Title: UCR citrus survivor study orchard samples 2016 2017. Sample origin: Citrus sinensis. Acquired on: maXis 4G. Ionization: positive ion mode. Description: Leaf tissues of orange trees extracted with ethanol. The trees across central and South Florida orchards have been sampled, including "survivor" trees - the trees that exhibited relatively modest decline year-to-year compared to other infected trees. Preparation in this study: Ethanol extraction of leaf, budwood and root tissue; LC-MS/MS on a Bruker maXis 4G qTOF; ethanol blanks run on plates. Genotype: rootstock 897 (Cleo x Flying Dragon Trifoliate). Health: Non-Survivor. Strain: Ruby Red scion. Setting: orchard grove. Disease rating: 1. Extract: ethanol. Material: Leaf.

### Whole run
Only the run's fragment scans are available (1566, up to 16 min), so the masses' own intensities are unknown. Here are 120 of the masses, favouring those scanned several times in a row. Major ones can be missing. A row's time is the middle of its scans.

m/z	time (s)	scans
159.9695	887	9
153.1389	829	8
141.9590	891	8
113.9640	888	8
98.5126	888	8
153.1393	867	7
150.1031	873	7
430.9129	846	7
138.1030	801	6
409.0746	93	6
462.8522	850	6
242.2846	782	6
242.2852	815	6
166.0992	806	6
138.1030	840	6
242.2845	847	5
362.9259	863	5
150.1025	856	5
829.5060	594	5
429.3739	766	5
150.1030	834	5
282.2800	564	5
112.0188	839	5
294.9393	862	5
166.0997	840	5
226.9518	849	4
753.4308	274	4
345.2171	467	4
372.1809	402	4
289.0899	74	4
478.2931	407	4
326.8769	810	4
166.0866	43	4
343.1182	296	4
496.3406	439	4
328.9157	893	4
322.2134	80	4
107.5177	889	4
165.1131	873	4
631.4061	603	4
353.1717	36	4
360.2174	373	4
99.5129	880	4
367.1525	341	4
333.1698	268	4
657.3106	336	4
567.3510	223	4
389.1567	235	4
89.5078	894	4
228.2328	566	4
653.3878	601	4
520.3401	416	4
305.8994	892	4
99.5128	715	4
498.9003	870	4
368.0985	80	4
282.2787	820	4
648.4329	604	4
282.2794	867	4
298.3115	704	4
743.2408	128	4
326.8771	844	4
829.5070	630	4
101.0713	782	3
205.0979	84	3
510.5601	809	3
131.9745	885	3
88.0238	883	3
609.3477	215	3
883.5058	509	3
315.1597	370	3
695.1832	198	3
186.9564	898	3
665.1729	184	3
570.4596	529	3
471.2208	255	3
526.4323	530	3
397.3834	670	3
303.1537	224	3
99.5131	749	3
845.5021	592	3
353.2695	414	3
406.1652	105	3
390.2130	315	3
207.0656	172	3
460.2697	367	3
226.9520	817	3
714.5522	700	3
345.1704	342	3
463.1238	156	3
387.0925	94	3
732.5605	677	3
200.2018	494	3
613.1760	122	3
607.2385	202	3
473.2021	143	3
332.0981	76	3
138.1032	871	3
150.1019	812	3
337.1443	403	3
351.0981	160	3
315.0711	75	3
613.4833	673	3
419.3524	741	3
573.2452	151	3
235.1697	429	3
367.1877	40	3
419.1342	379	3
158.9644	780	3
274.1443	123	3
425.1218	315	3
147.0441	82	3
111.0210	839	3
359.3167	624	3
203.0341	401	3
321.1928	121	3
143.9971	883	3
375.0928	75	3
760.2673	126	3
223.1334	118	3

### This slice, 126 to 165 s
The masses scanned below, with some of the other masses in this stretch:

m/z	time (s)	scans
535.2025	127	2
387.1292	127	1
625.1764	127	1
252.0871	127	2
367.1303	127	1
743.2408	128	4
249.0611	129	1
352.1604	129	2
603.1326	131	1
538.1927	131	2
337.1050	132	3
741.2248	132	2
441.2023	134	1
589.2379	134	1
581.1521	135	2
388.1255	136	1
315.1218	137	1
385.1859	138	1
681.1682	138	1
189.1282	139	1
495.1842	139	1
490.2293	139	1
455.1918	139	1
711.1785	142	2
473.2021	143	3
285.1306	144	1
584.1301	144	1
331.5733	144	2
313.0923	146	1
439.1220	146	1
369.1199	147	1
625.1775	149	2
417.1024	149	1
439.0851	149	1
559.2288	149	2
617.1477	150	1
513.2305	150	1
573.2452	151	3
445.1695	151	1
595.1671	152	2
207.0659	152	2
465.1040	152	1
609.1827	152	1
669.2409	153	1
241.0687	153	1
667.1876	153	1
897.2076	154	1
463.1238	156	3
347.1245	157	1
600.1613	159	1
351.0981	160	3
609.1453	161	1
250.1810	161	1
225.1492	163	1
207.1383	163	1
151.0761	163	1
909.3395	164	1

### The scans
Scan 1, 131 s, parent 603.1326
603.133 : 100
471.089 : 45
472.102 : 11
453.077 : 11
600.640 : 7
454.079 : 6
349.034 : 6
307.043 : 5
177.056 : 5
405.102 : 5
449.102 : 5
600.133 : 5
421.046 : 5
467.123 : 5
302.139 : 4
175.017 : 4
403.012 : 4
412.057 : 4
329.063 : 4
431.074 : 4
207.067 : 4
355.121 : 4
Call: Losses from the precursor: C5H8O4 to 471.089. Likely 2''-O-beta-D-Xylopyranosylorientin, O=c1cc(-c2ccc(O)c(O)c2)oc2c(C3OC(CO)C(O)C(O)C3OC3OCC(O)C(O)C3O)c(O)cc(O)c12 or a close isomer (C26H28O15, [M+Na]+).

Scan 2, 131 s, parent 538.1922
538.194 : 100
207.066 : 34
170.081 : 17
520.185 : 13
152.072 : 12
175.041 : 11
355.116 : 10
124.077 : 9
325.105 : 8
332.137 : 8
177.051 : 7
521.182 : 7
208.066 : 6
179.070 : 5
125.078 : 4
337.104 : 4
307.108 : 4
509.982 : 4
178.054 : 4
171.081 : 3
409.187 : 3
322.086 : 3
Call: Losses from the precursor: H2O to 520.185. Assigned ions: 207.066 C11H11O4+, 170.081 C8H12NO3+. Ion formula probably C25H32NO12+.

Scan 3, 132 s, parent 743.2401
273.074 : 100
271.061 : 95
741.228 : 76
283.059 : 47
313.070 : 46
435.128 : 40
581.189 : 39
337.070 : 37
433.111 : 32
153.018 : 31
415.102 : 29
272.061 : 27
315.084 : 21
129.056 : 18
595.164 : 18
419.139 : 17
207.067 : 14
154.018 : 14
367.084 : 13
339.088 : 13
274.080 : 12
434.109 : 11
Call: Losses from the precursor: C6H10O5 to 581.189. Ion C33H43O19+, likely [M+H]+ of C33H42O19; structure open.

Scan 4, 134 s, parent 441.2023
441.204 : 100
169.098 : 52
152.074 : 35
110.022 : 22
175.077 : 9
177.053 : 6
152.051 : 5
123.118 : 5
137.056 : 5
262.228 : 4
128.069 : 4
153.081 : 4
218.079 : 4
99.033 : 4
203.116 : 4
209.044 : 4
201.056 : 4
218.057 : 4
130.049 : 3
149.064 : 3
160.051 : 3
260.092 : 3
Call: Ion C24H29N2O6+, likely [M+H]+ of C24H28N2O6; structure open. This scan alone may not settle the call.

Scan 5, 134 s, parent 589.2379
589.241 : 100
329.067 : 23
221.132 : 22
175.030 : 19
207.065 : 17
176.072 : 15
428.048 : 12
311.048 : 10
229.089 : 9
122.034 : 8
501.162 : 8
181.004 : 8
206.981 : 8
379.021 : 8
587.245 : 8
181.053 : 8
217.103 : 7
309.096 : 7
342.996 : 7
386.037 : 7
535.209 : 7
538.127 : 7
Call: Losses from the precursor: 3 H2O to 535.209. Formula: undetermined. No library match.

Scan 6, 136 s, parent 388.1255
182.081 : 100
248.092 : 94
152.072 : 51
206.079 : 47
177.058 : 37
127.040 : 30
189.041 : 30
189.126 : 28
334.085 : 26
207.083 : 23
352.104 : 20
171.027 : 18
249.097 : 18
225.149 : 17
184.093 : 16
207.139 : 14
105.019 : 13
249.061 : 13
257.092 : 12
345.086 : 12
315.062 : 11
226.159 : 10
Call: Losses from the precursor: 2 H2O to 352.104. Ion formula probably C16H22NO10+. This scan alone may not settle the call.

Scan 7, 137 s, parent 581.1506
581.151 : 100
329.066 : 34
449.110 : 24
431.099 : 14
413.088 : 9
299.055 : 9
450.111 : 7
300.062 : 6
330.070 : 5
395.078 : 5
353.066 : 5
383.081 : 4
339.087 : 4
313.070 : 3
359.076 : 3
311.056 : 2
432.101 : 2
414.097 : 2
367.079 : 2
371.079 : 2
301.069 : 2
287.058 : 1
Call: Elutes with scan 1, and the two masses fit one molecule, C26H28O15, as [M+Na]+ there and [M+H]+ here. Assigned product ions: 449.110 C21H21O11+, 431.099 C21H19O10+, 329.066 C17H13O7+. Level 2: 2''-O-beta-D-Xylopyranosylorientin | C26H28O15 | [M+H]+ | O=c1cc(-c2ccc(O)c(O)c2)oc2c(C3OC(CO)C(O)C(O)C3OC3OCC(O)C(O)C3O)c(O)cc(O)c12 No standard was run, so an isomer is possible.

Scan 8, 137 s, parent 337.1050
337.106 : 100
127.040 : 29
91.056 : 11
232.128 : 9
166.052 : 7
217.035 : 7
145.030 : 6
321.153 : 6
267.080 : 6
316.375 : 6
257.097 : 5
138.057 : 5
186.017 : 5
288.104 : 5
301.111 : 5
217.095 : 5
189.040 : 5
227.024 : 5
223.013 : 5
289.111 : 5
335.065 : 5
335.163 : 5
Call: Low-mass fragments fit 138.057 C7H8NO2+, 127.040 C6H7O3+, 91.056 C7H7+. Formula: undetermined. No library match.

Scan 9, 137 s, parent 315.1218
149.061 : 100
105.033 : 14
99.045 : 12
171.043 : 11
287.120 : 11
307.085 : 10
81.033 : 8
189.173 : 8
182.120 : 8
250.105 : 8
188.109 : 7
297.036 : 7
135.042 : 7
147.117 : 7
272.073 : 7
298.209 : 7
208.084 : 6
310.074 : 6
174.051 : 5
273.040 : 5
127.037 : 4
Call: Fragments: 149.061 C9H9O2+, 147.117 C11H15+, 105.033 C7H5O+, 99.045 C5H7O2+, 81.033 C5H5O+. [M+H]+ of C18H18O5; best candidate, uncertain: Diethylene glycol dibenzoate, O=C(OCCOCCOC(=O)c1ccccc1)c1ccccc1.
Chance of each structure for C18H18O5 [M+H]+: Diethylene glycol dibenzoate, O=C(OCCOCCOC(=O)c1ccccc1)c1ccccc1 (0.56); not listed (0.44)

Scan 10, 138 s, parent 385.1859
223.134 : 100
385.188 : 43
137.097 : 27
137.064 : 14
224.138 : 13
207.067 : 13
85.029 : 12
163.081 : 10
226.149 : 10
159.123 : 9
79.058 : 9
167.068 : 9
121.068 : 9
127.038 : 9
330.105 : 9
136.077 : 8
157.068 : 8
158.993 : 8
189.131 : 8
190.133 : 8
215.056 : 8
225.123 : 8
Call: Losses from the precursor: C6H10O5 to 223.134. Ion formula probably C19H29O8+.

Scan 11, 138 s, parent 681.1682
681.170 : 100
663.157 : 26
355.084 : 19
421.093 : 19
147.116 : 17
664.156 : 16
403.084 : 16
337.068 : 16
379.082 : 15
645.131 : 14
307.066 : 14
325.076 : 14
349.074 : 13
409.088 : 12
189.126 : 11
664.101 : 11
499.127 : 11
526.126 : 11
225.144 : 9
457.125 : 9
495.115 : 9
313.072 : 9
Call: Losses from the precursor: H2O to 663.157. Ion formula probably C30H33O18+.
Chance of each structure for C30H32O18 [M+H]+: O=C(O)CC(=O)OC1C(CO)OC(c2c(O)c(C3OC(CO)C(O)C(O)C3O)c3oc(-c4ccc(O)cc4)cc(=O)c3c2O)C(O)C1O (0.09); O=C(O)CC(=O)OCC1OC(c2c(O)cc(O)c3c(=O)cc(-c4ccc(O)cc4)oc23)C(OC2OC(CO)C(O)C(O)C2O)C(O)C1O (0.04); not listed (0.87)

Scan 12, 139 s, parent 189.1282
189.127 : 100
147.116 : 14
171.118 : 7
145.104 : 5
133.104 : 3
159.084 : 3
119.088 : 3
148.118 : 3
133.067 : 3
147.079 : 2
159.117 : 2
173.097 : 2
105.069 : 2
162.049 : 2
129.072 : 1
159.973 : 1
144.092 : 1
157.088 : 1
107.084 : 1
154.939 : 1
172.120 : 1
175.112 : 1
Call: Losses from the precursor: H2O to 171.118, CH2O to 159.117. The ion is C13H17O+.

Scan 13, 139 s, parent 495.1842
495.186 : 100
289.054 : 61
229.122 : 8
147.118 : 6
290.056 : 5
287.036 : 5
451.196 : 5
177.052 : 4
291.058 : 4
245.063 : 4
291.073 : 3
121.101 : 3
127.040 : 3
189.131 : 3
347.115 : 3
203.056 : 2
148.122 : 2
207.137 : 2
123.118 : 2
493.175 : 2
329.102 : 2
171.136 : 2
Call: Assigned ions: 451.196 C21H32NaO9+, 289.054 C9H14NaO9+, 245.063 C8H14NaO7+, 147.118 C11H15+. Ion C22H32NaO11+, likely [M+Na]+ of C22H32O11; structure open.

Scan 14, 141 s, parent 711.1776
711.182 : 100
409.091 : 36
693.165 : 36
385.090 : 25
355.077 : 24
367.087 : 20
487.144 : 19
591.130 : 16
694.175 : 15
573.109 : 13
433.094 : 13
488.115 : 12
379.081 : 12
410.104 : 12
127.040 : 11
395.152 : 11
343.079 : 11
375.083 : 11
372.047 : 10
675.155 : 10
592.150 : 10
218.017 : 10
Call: Losses from the precursor: 2 H2O to 675.155. Assigned ions: 693.165 C31H33O18+, 409.091 C22H17O8+. Ion formula probably C31H35O19+.

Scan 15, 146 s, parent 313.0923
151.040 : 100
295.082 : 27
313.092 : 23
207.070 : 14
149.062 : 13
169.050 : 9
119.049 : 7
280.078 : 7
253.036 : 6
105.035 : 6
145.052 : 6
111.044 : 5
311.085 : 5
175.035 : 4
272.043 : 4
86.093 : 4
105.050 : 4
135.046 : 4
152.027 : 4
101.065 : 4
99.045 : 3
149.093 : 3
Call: Losses from the precursor: H2O to 295.082, C6H10O5 to 151.040. Ion C14H17O8+, likely [M+H]+ of C14H16O8; structure open.

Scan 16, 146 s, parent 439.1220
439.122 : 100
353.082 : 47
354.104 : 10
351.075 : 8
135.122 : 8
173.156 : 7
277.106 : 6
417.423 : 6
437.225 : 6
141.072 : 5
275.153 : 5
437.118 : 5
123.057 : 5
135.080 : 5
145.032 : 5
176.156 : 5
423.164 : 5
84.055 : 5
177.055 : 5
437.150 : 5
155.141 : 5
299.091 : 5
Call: Ion formula probably C18H24NaO11+. This scan alone may not settle the call.

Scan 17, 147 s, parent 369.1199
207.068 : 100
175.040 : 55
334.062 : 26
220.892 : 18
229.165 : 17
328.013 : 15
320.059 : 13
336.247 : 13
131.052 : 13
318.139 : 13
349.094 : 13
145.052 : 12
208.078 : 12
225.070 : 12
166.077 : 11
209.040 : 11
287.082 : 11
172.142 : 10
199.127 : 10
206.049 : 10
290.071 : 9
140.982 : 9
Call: Losses from the precursor: C6H10O5 to 207.068. Ion formula probably C17H21O9+. Much of the strong signal is not assigned to this ion.

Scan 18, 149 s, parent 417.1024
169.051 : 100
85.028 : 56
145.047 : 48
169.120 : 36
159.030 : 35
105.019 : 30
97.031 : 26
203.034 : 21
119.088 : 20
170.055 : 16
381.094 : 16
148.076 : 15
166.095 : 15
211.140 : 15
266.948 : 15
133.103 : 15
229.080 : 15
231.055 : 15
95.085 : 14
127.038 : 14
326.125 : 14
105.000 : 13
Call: Low-mass fragments fit 105.019 C3H5O4+, 85.028 C4H5O2+. Formula: undetermined. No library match.

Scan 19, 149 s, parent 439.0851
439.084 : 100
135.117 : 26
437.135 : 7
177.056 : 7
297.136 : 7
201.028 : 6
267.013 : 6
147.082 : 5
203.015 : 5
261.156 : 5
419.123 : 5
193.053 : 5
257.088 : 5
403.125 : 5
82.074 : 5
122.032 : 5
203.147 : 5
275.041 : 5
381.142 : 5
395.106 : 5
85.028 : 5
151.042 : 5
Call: Low-mass fragments fit 135.117 C10H15+, 85.028 C4H5O2+. Formula: undetermined. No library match.

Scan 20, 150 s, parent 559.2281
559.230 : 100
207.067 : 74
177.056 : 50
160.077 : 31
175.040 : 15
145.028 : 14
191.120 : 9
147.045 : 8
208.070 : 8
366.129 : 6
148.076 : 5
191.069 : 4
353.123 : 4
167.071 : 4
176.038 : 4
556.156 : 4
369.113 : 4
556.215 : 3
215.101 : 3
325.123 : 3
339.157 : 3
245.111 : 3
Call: Ion C28H35N2O10+, likely [M+H]+ of C28H34N2O10; structure open. This scan alone may not settle the call.
Chance of each structure for C28H34N2O10 [M+H]+: CNCCc1c[nH]c2ccc(OC3OC(COC(=O)C=Cc4cc(OC)c(O)c(OC)c4)C(O)C(O)C3O)cc12 (in silico) (0.12); not listed (0.88)

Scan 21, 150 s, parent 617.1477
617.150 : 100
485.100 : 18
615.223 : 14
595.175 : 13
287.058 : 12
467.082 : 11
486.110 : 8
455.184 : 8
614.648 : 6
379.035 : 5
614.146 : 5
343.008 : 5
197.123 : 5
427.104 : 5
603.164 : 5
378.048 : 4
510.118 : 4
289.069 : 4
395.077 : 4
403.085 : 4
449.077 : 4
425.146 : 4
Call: The ion is C27H30NaO15+. This scan alone may not settle the call.

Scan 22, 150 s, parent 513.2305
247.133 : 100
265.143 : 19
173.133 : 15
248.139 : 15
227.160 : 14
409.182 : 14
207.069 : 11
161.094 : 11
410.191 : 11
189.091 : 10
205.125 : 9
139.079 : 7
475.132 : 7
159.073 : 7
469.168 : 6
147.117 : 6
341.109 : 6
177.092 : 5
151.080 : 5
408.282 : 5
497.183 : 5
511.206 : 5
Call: Low-mass fragments fit 173.133 C13H17+, 147.117 C11H15+. Formula: undetermined. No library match.

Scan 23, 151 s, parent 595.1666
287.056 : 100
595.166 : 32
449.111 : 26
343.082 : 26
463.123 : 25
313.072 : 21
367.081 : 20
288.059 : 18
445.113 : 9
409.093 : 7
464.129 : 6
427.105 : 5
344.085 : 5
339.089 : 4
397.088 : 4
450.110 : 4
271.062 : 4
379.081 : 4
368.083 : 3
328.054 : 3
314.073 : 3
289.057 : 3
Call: Level 3: C27H30O15 | [M+H]+ | kaempferol-3-O-rutinoside or isomer | c1(OC2OC(COC3OC(C)C(O)C(O)C3O)C(O)C(O)C2O)c(-c2ccc(O)cc2)oc2cc(O)cc(O)c2c1=O Ambiguous: Luteolin 7-rutinoside (CC1OC(OCC2OC(Oc3cc(O)c4c(=O)cc(-c5ccc(O)c(O)c5)oc4c3)C(O)C(O)C2O)C(O)C(O)C1O) fits too.

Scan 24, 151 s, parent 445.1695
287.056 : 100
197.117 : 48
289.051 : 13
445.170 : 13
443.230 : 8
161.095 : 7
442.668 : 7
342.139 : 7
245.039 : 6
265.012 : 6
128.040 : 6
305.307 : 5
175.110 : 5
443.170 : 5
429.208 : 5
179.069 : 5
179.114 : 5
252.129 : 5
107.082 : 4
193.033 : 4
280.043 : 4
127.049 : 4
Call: Ion formula probably C20H29O11+. This scan alone may not settle the call. Much of the strong signal is not assigned to this ion.

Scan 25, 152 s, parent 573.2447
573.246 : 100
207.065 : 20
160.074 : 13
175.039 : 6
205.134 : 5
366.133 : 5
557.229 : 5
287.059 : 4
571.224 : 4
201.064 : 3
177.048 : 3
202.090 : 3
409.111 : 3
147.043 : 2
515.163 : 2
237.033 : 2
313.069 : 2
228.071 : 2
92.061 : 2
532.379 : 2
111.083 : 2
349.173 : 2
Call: Ion formula probably C29H37N2O10+. This scan alone may not settle the call.

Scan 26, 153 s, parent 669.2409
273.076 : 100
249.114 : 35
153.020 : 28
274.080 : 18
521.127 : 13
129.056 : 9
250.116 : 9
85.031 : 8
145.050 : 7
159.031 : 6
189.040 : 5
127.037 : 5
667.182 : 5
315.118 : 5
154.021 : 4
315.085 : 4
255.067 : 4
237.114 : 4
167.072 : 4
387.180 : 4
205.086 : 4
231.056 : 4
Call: Fragment formulas: 273.076 C15H13O5+, 249.114 C14H17O4+, 145.050 C6H9O4+, 129.056 C6H9O3+. Ion C31H41O16+, likely [M+H]+ of C31H40O16; structure open.

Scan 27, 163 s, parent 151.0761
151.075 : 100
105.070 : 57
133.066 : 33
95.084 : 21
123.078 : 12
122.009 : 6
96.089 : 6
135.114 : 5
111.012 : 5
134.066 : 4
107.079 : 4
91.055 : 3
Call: Losses from the precursor: H2O to 133.066, CH2O2 to 105.070. The ion is C9H11O2+. This scan alone may not settle the call.

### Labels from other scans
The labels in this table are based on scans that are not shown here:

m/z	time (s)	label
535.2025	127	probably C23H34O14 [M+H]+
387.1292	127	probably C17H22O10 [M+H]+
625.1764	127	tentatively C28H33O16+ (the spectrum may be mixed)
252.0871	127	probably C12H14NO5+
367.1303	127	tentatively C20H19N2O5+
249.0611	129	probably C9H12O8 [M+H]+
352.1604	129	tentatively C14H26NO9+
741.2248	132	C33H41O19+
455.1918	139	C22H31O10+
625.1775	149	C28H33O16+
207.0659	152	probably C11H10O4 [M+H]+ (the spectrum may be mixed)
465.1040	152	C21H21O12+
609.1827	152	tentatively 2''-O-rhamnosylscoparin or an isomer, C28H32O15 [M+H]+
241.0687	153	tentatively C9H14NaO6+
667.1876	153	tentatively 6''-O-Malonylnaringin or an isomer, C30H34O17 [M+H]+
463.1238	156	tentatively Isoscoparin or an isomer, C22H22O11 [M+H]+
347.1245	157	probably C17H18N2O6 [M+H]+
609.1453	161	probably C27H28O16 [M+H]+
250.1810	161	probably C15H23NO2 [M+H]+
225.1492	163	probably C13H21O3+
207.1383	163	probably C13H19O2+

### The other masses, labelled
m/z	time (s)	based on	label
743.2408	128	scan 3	probably C33H42O19 [M+H]+
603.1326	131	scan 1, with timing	probably [M+Na]+ of the molecule that gives 581.1521 (putatively 2''-O-beta-D-Xylopyranosylorientin or an isomer)
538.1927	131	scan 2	tentatively C25H32NO12+
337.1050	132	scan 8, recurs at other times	not assigned (perhaps background, or a peak's tail)
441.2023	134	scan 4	probably C24H28N2O6 [M+H]+
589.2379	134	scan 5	not assigned
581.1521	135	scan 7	putatively 2''-O-beta-D-Xylopyranosylorientin or an isomer, C26H28O15 [M+H]+
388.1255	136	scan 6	tentatively C16H22NO10+
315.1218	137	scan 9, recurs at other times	tentatively Diethylene glycol dibenzoate, C18H18O5 [M+H]+, usually a lab contaminant (perhaps background, or a peak's tail)
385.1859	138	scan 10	tentatively C19H29O8+
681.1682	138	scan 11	tentatively C30H33O18+
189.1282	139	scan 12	probably C13H17O+
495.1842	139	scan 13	probably C22H32O11 [M+Na]+
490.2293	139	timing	probably [M+NH4]+ of the molecule that gives 495.1842 (C22H32O11)
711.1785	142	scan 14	tentatively C31H35O19+
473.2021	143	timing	probably [M+H]+ of the molecule that gives 495.1842 (C22H32O11)
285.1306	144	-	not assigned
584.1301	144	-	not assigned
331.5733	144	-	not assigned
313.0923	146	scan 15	probably C14H16O8 [M+H]+
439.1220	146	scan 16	tentatively C18H24NaO11+
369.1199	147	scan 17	tentatively C17H21O9+ (the spectrum may be mixed)
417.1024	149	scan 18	not assigned
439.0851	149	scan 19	not assigned
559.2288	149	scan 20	probably C28H34N2O10 [M+H]+
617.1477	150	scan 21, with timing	probably [M+Na]+ of the molecule that gives 595.1671 (tentatively kaempferol-3-O-rutinoside or an isomer)
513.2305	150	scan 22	not assigned
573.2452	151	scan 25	tentatively C29H37N2O10+
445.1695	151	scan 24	tentatively C20H29O11+ (the spectrum may be mixed)
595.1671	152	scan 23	tentatively kaempferol-3-O-rutinoside or an isomer, C27H30O15 [M+H]+
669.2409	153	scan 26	probably C31H40O16 [M+H]+
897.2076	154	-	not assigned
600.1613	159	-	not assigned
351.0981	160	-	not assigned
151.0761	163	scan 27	probably C9H11O2+
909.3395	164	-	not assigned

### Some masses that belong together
- At 135 s, 2 masses probably come from one molecule, putatively 2''-O-beta-D-Xylopyranosylorientin or an isomer (C26H28O15): 581.1521 [M+H]+ and 603.1326 [M+Na]+.
- At 139 s, 3 masses probably come from one molecule, C22H32O11: 495.1842 [M+Na]+, 473.2021 [M+H]+ and 490.2293 [M+NH4]+.
- At 152 s, 2 masses probably come from one molecule, tentatively kaempferol-3-O-rutinoside or an isomer (C27H30O15): 595.1671 [M+H]+ and 617.1477 [M+Na]+.